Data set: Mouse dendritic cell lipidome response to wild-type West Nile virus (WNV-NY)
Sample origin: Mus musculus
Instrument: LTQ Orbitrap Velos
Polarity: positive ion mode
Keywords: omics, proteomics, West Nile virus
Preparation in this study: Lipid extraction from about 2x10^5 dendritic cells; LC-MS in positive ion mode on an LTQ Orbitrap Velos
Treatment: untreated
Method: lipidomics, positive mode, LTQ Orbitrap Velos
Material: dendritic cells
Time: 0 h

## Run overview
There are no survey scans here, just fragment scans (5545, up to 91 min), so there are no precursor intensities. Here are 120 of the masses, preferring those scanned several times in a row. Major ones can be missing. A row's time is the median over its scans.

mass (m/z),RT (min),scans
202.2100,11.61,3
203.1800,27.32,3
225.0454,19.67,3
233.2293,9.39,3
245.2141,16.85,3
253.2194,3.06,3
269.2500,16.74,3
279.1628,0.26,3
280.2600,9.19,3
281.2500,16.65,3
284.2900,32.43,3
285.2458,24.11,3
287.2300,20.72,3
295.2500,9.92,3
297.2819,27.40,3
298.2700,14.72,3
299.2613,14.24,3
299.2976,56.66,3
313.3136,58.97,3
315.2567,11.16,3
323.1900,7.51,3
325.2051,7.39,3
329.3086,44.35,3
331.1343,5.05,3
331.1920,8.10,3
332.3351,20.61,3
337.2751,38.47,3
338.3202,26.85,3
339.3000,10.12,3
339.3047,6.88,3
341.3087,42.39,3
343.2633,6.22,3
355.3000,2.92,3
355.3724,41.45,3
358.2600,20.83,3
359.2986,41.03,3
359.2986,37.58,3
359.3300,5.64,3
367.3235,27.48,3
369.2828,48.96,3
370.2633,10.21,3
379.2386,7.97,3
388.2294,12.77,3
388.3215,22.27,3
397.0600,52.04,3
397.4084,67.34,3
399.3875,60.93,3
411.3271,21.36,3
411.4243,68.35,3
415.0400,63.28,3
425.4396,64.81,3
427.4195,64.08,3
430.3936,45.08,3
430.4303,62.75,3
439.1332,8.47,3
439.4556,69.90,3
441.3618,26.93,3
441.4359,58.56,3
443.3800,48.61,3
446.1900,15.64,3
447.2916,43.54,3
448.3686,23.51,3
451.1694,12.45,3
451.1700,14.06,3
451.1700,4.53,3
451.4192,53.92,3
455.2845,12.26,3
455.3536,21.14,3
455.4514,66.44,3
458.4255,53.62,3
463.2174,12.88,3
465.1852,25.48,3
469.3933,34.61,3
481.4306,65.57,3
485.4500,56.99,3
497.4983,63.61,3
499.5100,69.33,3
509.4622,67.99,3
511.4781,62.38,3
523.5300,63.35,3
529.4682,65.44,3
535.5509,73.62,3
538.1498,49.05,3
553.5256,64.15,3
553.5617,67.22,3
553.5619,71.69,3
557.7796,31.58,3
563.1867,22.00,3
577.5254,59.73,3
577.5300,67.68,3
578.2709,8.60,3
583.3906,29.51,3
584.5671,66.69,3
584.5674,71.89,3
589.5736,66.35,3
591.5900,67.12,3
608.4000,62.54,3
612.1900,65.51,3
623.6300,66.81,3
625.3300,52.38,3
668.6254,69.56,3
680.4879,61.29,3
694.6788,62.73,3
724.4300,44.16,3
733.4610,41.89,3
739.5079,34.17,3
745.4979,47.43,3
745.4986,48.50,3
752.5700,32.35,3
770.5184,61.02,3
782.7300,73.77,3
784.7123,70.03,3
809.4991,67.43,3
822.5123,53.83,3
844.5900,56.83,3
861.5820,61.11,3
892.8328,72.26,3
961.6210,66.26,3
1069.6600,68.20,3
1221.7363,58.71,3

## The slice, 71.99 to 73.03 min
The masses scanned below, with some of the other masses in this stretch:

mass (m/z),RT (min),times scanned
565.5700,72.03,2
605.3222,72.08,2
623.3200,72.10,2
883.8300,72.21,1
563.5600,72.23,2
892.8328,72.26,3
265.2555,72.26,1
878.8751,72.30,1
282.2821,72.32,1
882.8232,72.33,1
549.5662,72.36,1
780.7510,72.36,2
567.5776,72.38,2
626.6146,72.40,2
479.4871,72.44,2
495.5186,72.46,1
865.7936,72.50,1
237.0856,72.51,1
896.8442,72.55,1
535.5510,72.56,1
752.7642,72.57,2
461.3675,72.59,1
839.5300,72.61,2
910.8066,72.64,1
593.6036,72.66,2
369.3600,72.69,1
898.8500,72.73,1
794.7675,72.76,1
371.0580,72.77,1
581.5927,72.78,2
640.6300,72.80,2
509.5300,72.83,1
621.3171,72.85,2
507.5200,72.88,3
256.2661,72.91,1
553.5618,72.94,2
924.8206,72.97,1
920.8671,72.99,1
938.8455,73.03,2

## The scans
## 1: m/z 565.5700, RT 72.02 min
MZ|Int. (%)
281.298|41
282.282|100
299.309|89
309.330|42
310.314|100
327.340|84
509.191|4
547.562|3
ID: [M+H]+ of C36H72N2O2; probably N-[2-(hexadecanoylamino)ethyl]octadecanamide, CCCCCCCCCCCCCCCCCC(=O)NCCNC(=O)CCCCCCCCCCCCCCC or a near isomer. Estimated probability 0.73. Likely class: Fatty Acyls.
Peak assignments: 281.298: C18H37N2+; 282.282: C18H36NO+; 299.309: C18H39N2O+; 309.330: C20H41N2+; 310.314: C20H40NO+; 327.340: C20H43N2O+

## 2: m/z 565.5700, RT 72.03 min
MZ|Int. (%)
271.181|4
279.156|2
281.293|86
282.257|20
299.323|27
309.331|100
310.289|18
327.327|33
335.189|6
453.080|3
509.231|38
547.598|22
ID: Tentatively N-[2-(hexadecanoylamino)ethyl]octadecanamide, CCCCCCCCCCCCCCCCCC(=O)NCCNC(=O)CCCCCCCCCCCCCCC or a related isomer (C36H72N2O2, [M+H]+). This scan alone may not settle the call. Estimated probability 0.69.
Peak assignments: 309.331: C20H41N2+; 327.327: C21H43O2+

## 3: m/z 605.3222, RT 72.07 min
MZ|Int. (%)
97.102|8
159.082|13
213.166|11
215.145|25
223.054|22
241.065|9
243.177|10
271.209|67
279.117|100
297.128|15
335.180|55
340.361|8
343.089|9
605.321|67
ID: [M+H]+ of C33H50O6P2; probably Bis (2,4-di-tert-butylphenyl) pentaerythritol diphosphite, CC(C)(C)c1ccc(OP2OCC3(CO2)COP(Oc2ccc(C(C)(C)C)cc2C(C)(C)C)OC3)c(C(C)(C)C)c1 or a near isomer. Estimated probability 0.90.
Chance of each structure for C33H50O6P2 [M+H]+: Bis (2,4-di-tert-butylphenyl) pentaerythritol diphosphite, CC(C)(C)c1ccc(OP2OCC3(CO2)COP(Oc2ccc(C(C)(C)C)cc2C(C)(C)C)OC3)c(C(C)(C)C)c1 0.38; something else 0.62
Peak assignments: 97.102: C7H13+; 159.082: C11H11O+; 213.166: C16H21+; 215.145: C15H19O+; 243.177: C17H23O+; 271.209: C19H27O+; 343.089: C15H21O5P2+; 605.321: C33H51O6P2+ (precursor)

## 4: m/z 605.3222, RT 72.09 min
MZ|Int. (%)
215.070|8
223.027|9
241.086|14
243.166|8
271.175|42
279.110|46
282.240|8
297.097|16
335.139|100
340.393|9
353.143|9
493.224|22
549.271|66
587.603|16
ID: [M+H]+ of C33H50O6P2, probably Bis (2,4-di-tert-butylphenyl) pentaerythritol diphosphite, CC(C)(C)c1ccc(OP2OCC3(CO2)COP(Oc2ccc(C(C)(C)C)cc2C(C)(C)C)OC3)c(C(C)(C)C)c1. Estimated probability 0.73. Likely class: Benzene and substituted derivatives. This scan alone may not settle the call.
Chance of each structure for C33H50O6P2 [M+H]+: Bis (2,4-di-tert-butylphenyl) pentaerythritol diphosphite, CC(C)(C)c1ccc(OP2OCC3(CO2)COP(Oc2ccc(C(C)(C)C)cc2C(C)(C)C)OC3)c(C(C)(C)C)c1 0.73; something else 0.27

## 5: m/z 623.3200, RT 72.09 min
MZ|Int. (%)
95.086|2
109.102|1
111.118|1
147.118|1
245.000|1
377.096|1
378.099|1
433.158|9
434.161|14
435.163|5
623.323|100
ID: Tentative composition C33H51O7P2+. The selected precursor is its M+2 isotope peak. Estimated probability 0.65.

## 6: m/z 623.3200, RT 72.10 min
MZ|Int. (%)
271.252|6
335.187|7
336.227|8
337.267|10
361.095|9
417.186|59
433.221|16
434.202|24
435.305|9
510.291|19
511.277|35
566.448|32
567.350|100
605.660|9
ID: Tentative composition C33H51O7P2+. The selected precursor is its M+2 isotope peak.

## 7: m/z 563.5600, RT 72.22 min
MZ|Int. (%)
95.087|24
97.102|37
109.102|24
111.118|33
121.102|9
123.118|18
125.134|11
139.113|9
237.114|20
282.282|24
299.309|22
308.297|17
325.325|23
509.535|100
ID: Likely formula C36H70N2O2 ([M+H]+, ion C36H71N2O2+). Estimated probability 0.78.
Peak assignments: 95.087: C7H11+; 97.102: C7H13+; 109.102: C8H13+; 111.118: C8H15+; 121.102: C9H13+; 123.118: C9H15+; 125.134: C9H17+; 139.113: C9H15O+; 282.282: C18H36NO+; 299.309: C18H39N2O+; 308.297: C20H38NO+; 325.325: C20H41N2O+; 509.535: C34H69O2+ (loss of C2H2N2)

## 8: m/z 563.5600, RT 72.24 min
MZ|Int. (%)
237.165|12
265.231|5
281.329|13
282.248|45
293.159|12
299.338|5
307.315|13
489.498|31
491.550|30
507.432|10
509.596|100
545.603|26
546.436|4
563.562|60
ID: Tentative composition C36H71N2O2+. This scan alone may not settle the call.

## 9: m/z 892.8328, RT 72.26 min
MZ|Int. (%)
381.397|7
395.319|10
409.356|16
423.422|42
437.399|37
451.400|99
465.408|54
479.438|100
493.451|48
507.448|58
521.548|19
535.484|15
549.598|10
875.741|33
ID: Tentative composition C56H110NO6+. Estimated probability 0.80.
Peak assignments: 395.319: C24H43O4+; 423.422: C28H55O2+; 437.399: C28H53O3+; 451.400: C32H51O+; 507.448: C32H59O4+; 535.484: C34H63O4+; 549.598: C38H77O+

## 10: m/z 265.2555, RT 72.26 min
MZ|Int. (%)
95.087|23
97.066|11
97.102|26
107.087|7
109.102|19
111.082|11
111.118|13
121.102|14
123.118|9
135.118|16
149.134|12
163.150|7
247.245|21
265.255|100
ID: Tentative composition C18H33O+. Estimated probability 0.80.
Peak assignments: 95.087: C7H11+; 97.066: C6H9O+; 97.102: C7H13+; 107.087: C8H11+; 109.102: C8H13+; 111.082: C7H11O+; 111.118: C8H15+; 121.102: C9H13+; 123.118: C9H15+; 135.118: C10H15+; 149.134: C11H17+; 163.150: C12H19+; 247.245: C18H31+ (loss of H2O); 265.255: C18H33O+ (precursor)

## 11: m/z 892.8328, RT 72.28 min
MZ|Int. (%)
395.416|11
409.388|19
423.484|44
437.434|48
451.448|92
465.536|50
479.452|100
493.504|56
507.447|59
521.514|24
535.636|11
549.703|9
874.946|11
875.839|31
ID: Tentative composition C56H110NO6+. Estimated probability 0.75.
Peak assignments: 409.388: C30H49+; 479.452: C31H59O3+; 493.504: C33H65O2+; 507.447: C32H59O4+

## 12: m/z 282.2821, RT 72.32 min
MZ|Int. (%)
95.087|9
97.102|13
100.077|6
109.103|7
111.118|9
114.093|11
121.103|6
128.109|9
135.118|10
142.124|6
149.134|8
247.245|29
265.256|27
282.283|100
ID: Probably FA 18:1 amide, C18H35NO, as [M+H]+. Estimated probability 0.75.
Peak assignments: 95.087: C7H11+; 97.102: C7H13+; 100.077: C5H10NO+; 109.103: C8H13+; 111.118: C8H15+; 114.093: C6H12NO+; 121.103: C9H13+; 128.109: C7H14NO+; 135.118: C10H15+; 142.124: C8H16NO+; 149.134: C11H17+; 247.245: C18H31+ (loss of H2O + NH3); 265.256: C18H33O+ (loss of NH3); 282.283: C18H36NO+ (precursor)

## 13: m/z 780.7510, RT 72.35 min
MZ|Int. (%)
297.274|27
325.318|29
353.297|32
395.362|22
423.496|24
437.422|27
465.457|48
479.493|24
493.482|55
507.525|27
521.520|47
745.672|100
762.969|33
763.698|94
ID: Tentative composition C49H98NO5+. This scan alone may not settle the call.

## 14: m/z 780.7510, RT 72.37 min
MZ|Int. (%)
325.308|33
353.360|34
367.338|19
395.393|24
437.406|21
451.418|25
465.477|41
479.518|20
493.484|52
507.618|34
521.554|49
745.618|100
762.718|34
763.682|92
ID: Tentative composition C49H98NO5+. This scan alone may not settle the call.

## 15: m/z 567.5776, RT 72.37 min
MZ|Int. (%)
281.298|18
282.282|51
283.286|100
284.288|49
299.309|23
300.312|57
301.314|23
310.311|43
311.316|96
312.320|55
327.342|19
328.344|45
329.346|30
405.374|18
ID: Tentative composition C36H73N2O2+. The selected precursor is its M+2 isotope peak. Estimated probability 0.59.

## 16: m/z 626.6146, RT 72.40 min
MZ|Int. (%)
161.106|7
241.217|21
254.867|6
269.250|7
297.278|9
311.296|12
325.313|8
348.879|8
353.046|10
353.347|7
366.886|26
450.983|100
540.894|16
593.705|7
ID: Likely inorganic or metal-containing ion. This scan alone may not settle the call. Estimated probability 0.72.

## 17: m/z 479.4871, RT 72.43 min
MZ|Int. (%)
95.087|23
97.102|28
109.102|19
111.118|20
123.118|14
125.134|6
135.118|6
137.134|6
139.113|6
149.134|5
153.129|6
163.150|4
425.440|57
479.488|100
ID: Tentative composition C32H63O2+. Estimated probability 0.58.
Peak assignments: 95.087: C7H11+; 97.102: C7H13+; 109.102: C8H13+; 111.118: C8H15+; 123.118: C9H15+; 125.134: C9H17+; 135.118: C10H15+; 137.134: C10H17+; 139.113: C9H15O+; 149.134: C11H17+; 153.129: C10H17O+; 163.150: C12H19+; 425.440: C28H57O2+ (loss of C4H6); 479.488: C32H63O2+ (precursor)

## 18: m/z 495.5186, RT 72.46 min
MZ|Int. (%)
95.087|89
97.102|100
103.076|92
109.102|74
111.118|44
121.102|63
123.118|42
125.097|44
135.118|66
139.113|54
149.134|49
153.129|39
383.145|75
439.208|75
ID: Tentative composition C33H67O2+. Estimated probability 0.59.
Peak assignments: 95.087: C7H11+; 97.102: C7H13+; 103.076: C5H11O2+; 109.102: C8H13+; 111.118: C8H15+; 121.102: C9H13+; 123.118: C9H15+; 125.097: C8H13O+; 135.118: C10H15+; 139.113: C9H15O+; 149.134: C11H17+; 153.129: C10H17O+

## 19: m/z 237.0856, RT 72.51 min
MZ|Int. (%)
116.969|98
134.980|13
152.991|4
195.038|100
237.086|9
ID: Reads as calcium adduct ion (CaC8H21O3S+). This scan alone may not settle the call. Estimated probability 0.68.

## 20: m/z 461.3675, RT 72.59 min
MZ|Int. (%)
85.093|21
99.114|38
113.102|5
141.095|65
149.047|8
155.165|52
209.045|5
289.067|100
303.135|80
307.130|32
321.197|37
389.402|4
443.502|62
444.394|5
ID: Tentative composition C29H49O4+. This scan alone may not settle the call. Some main peaks are unassigned, so the spectrum may be mixed.

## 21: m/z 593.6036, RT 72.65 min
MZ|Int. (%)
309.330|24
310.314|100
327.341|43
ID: [M+H]+ of C38H76N2O2; probably CCCCCCCCCCCCCCCCCC(=O)NCCNC(=O)CCCCCCCCCCCCCCCCC or a near isomer. Estimated probability 0.75.
Peak assignments: 309.330: C20H41N2+; 310.314: C20H40NO+; 327.341: C20H43N2O+

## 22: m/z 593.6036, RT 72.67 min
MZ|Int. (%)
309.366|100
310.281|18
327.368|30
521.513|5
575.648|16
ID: The ion is C38H77N2O2+. This scan alone may not settle the call. Some main peaks are unassigned, so the spectrum may be mixed.

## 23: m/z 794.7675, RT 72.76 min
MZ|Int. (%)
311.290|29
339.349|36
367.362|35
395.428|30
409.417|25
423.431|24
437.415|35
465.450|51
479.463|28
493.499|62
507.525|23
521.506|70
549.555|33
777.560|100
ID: Tentative composition C50H100NO5+. This scan alone may not settle the call.

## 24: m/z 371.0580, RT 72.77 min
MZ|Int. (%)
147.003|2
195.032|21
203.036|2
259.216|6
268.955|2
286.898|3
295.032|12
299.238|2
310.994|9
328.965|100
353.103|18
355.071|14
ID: Likely metal adduct ion. This scan alone may not settle the call. Estimated probability 0.71.

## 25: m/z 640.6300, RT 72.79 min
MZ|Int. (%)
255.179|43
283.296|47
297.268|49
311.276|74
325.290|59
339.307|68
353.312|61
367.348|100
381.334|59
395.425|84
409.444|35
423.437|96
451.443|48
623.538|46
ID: Tentative composition C40H82NO4+. This scan alone may not settle the call. Estimated probability 0.71.
Peak assignments: 311.276: C23H35+; 325.290: C24H37+; 339.307: C25H39+; 395.425: C27H55O+; 409.444: C28H57O+

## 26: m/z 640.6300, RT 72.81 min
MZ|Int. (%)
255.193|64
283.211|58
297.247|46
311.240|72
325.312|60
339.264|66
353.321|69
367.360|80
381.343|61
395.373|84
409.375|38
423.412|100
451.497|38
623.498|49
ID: Tentative composition C40H82NO4+. This scan alone may not settle the call. Some main peaks are unassigned, so the spectrum may be mixed.

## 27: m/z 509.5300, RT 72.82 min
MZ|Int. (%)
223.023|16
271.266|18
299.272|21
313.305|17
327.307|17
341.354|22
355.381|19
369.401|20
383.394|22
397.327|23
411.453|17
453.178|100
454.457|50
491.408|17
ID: Tentative composition C34H69O2+. This scan alone may not settle the call.

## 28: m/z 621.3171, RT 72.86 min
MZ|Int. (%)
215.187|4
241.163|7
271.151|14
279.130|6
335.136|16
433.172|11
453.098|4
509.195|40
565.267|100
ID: The ion is C33H51O7P2+. This scan alone may not settle the call.

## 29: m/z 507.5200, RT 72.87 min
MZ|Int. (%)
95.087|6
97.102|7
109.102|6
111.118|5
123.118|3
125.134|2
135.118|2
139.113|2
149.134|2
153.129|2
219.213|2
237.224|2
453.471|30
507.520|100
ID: Tentative composition C34H67O2+. Estimated probability 0.52.
Peak assignments: 95.087: C7H11+; 97.102: C7H13+; 109.102: C8H13+; 111.118: C8H15+; 123.118: C9H15+; 125.134: C9H17+; 135.118: C10H15+; 139.113: C9H15O+; 149.134: C11H17+; 153.129: C10H17O+; 219.213: C16H27+; 237.224: C16H29O+; 453.471: C30H61O2+ (loss of C4H6); 507.520: C34H67O2+ (precursor)

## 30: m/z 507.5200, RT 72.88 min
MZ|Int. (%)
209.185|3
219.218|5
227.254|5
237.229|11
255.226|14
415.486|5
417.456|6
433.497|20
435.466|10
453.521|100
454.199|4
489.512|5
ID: Tentative composition C34H67O2+. This scan alone may not settle the call. Some main peaks are unassigned, so the spectrum may be mixed.

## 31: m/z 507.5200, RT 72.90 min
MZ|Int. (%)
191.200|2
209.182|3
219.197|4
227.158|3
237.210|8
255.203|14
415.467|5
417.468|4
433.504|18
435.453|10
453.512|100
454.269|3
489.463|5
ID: Tentative composition C34H67O2+. This scan alone may not settle the call. Estimated probability 0.72.
Peak assignments: 453.512: C31H65O+ (loss of C3H2O)

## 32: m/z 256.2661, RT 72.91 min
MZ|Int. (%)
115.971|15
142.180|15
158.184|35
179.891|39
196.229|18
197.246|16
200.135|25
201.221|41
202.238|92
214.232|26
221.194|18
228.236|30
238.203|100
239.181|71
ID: Tentative composition C16H34NO+. This scan alone may not settle the call. Some main peaks are unassigned, so the spectrum may be mixed.

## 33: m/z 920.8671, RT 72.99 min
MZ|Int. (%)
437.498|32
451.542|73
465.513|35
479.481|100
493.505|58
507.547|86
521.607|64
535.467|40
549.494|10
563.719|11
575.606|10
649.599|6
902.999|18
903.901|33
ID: Tentative composition C58H114NO6+. Estimated probability 0.79.
Peak assignments: 465.513: C32H65O+; 493.505: C33H65O2+; 521.607: C37H77+; 549.494: C35H65O4+

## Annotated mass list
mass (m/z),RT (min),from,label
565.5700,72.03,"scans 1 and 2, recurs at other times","likely N-[2-(hexadecanoylamino)ethyl]octadecanamide or an isomer, C36H72N2O2 [M+H]+, usually a lab contaminant (perhaps background, or a peak's tail)"
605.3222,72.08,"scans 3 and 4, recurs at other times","likely Bis (2,4-di-tert-butylphenyl) pentaerythritol diphosphite or an isomer, C33H50O6P2 [M+H]+, usually a lab contaminant (perhaps background, or a peak's tail)"
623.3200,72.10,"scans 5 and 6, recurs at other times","perhaps an isotope peak of C33H51O7P2+ (perhaps background, or a peak's tail)"
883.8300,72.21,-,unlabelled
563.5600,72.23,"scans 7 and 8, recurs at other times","probably C36H70N2O2 [M+H]+ (perhaps background, or a peak's tail)"
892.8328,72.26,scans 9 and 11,tentatively C56H110NO6+
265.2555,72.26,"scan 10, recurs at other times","tentatively C18H33O+ (perhaps background, or a peak's tail)"
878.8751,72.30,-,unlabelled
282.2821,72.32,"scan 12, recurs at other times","likely FA 18:1 amide, C18H35NO [M+H]+, usually a lab contaminant (perhaps background, or a peak's tail)"
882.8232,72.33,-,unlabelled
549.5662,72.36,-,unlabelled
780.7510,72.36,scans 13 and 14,tentatively C49H98NO5+
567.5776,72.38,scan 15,perhaps an isotope peak of C36H73N2O2+
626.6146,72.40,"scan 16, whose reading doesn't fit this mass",unlabelled
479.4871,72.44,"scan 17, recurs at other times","tentatively C32H63O2+ (perhaps background, or a peak's tail)"
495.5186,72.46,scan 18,tentatively C33H67O2+
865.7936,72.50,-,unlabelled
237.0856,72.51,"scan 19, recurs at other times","probably a calcium adduct ion (perhaps background, or a peak's tail)"
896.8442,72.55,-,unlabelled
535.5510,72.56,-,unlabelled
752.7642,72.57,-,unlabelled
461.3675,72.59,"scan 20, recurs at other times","tentatively C29H49O4+ (the spectrum may be mixed) (perhaps background, or a peak's tail)"
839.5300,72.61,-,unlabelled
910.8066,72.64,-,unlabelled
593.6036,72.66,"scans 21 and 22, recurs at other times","likely CCCCCCCCCCCCCCCCCC(=O)NCCNC(=O)CCCCCCCCCCCCCCCCC or an isomer, C38H76N2O2 [M+H]+, usually a lab contaminant (perhaps background, or a peak's tail)"
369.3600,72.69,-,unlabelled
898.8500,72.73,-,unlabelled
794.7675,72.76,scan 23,tentatively C50H100NO5+
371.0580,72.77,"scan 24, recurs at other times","probably a metal adduct ion (perhaps background, or a peak's tail)"
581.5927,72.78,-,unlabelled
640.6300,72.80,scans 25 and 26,tentatively C40H82NO4+
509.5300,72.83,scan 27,tentatively C34H69O2+
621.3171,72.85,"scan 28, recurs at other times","probably C33H51O7P2+ (perhaps background, or a peak's tail)"
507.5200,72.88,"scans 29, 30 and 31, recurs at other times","tentatively C34H67O2+ (perhaps background, or a peak's tail)"
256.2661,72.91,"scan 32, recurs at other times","tentatively C16H34NO+ (the spectrum may be mixed) (perhaps background, or a peak's tail)"
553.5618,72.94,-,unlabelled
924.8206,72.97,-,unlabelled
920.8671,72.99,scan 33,tentatively C58H114NO6+
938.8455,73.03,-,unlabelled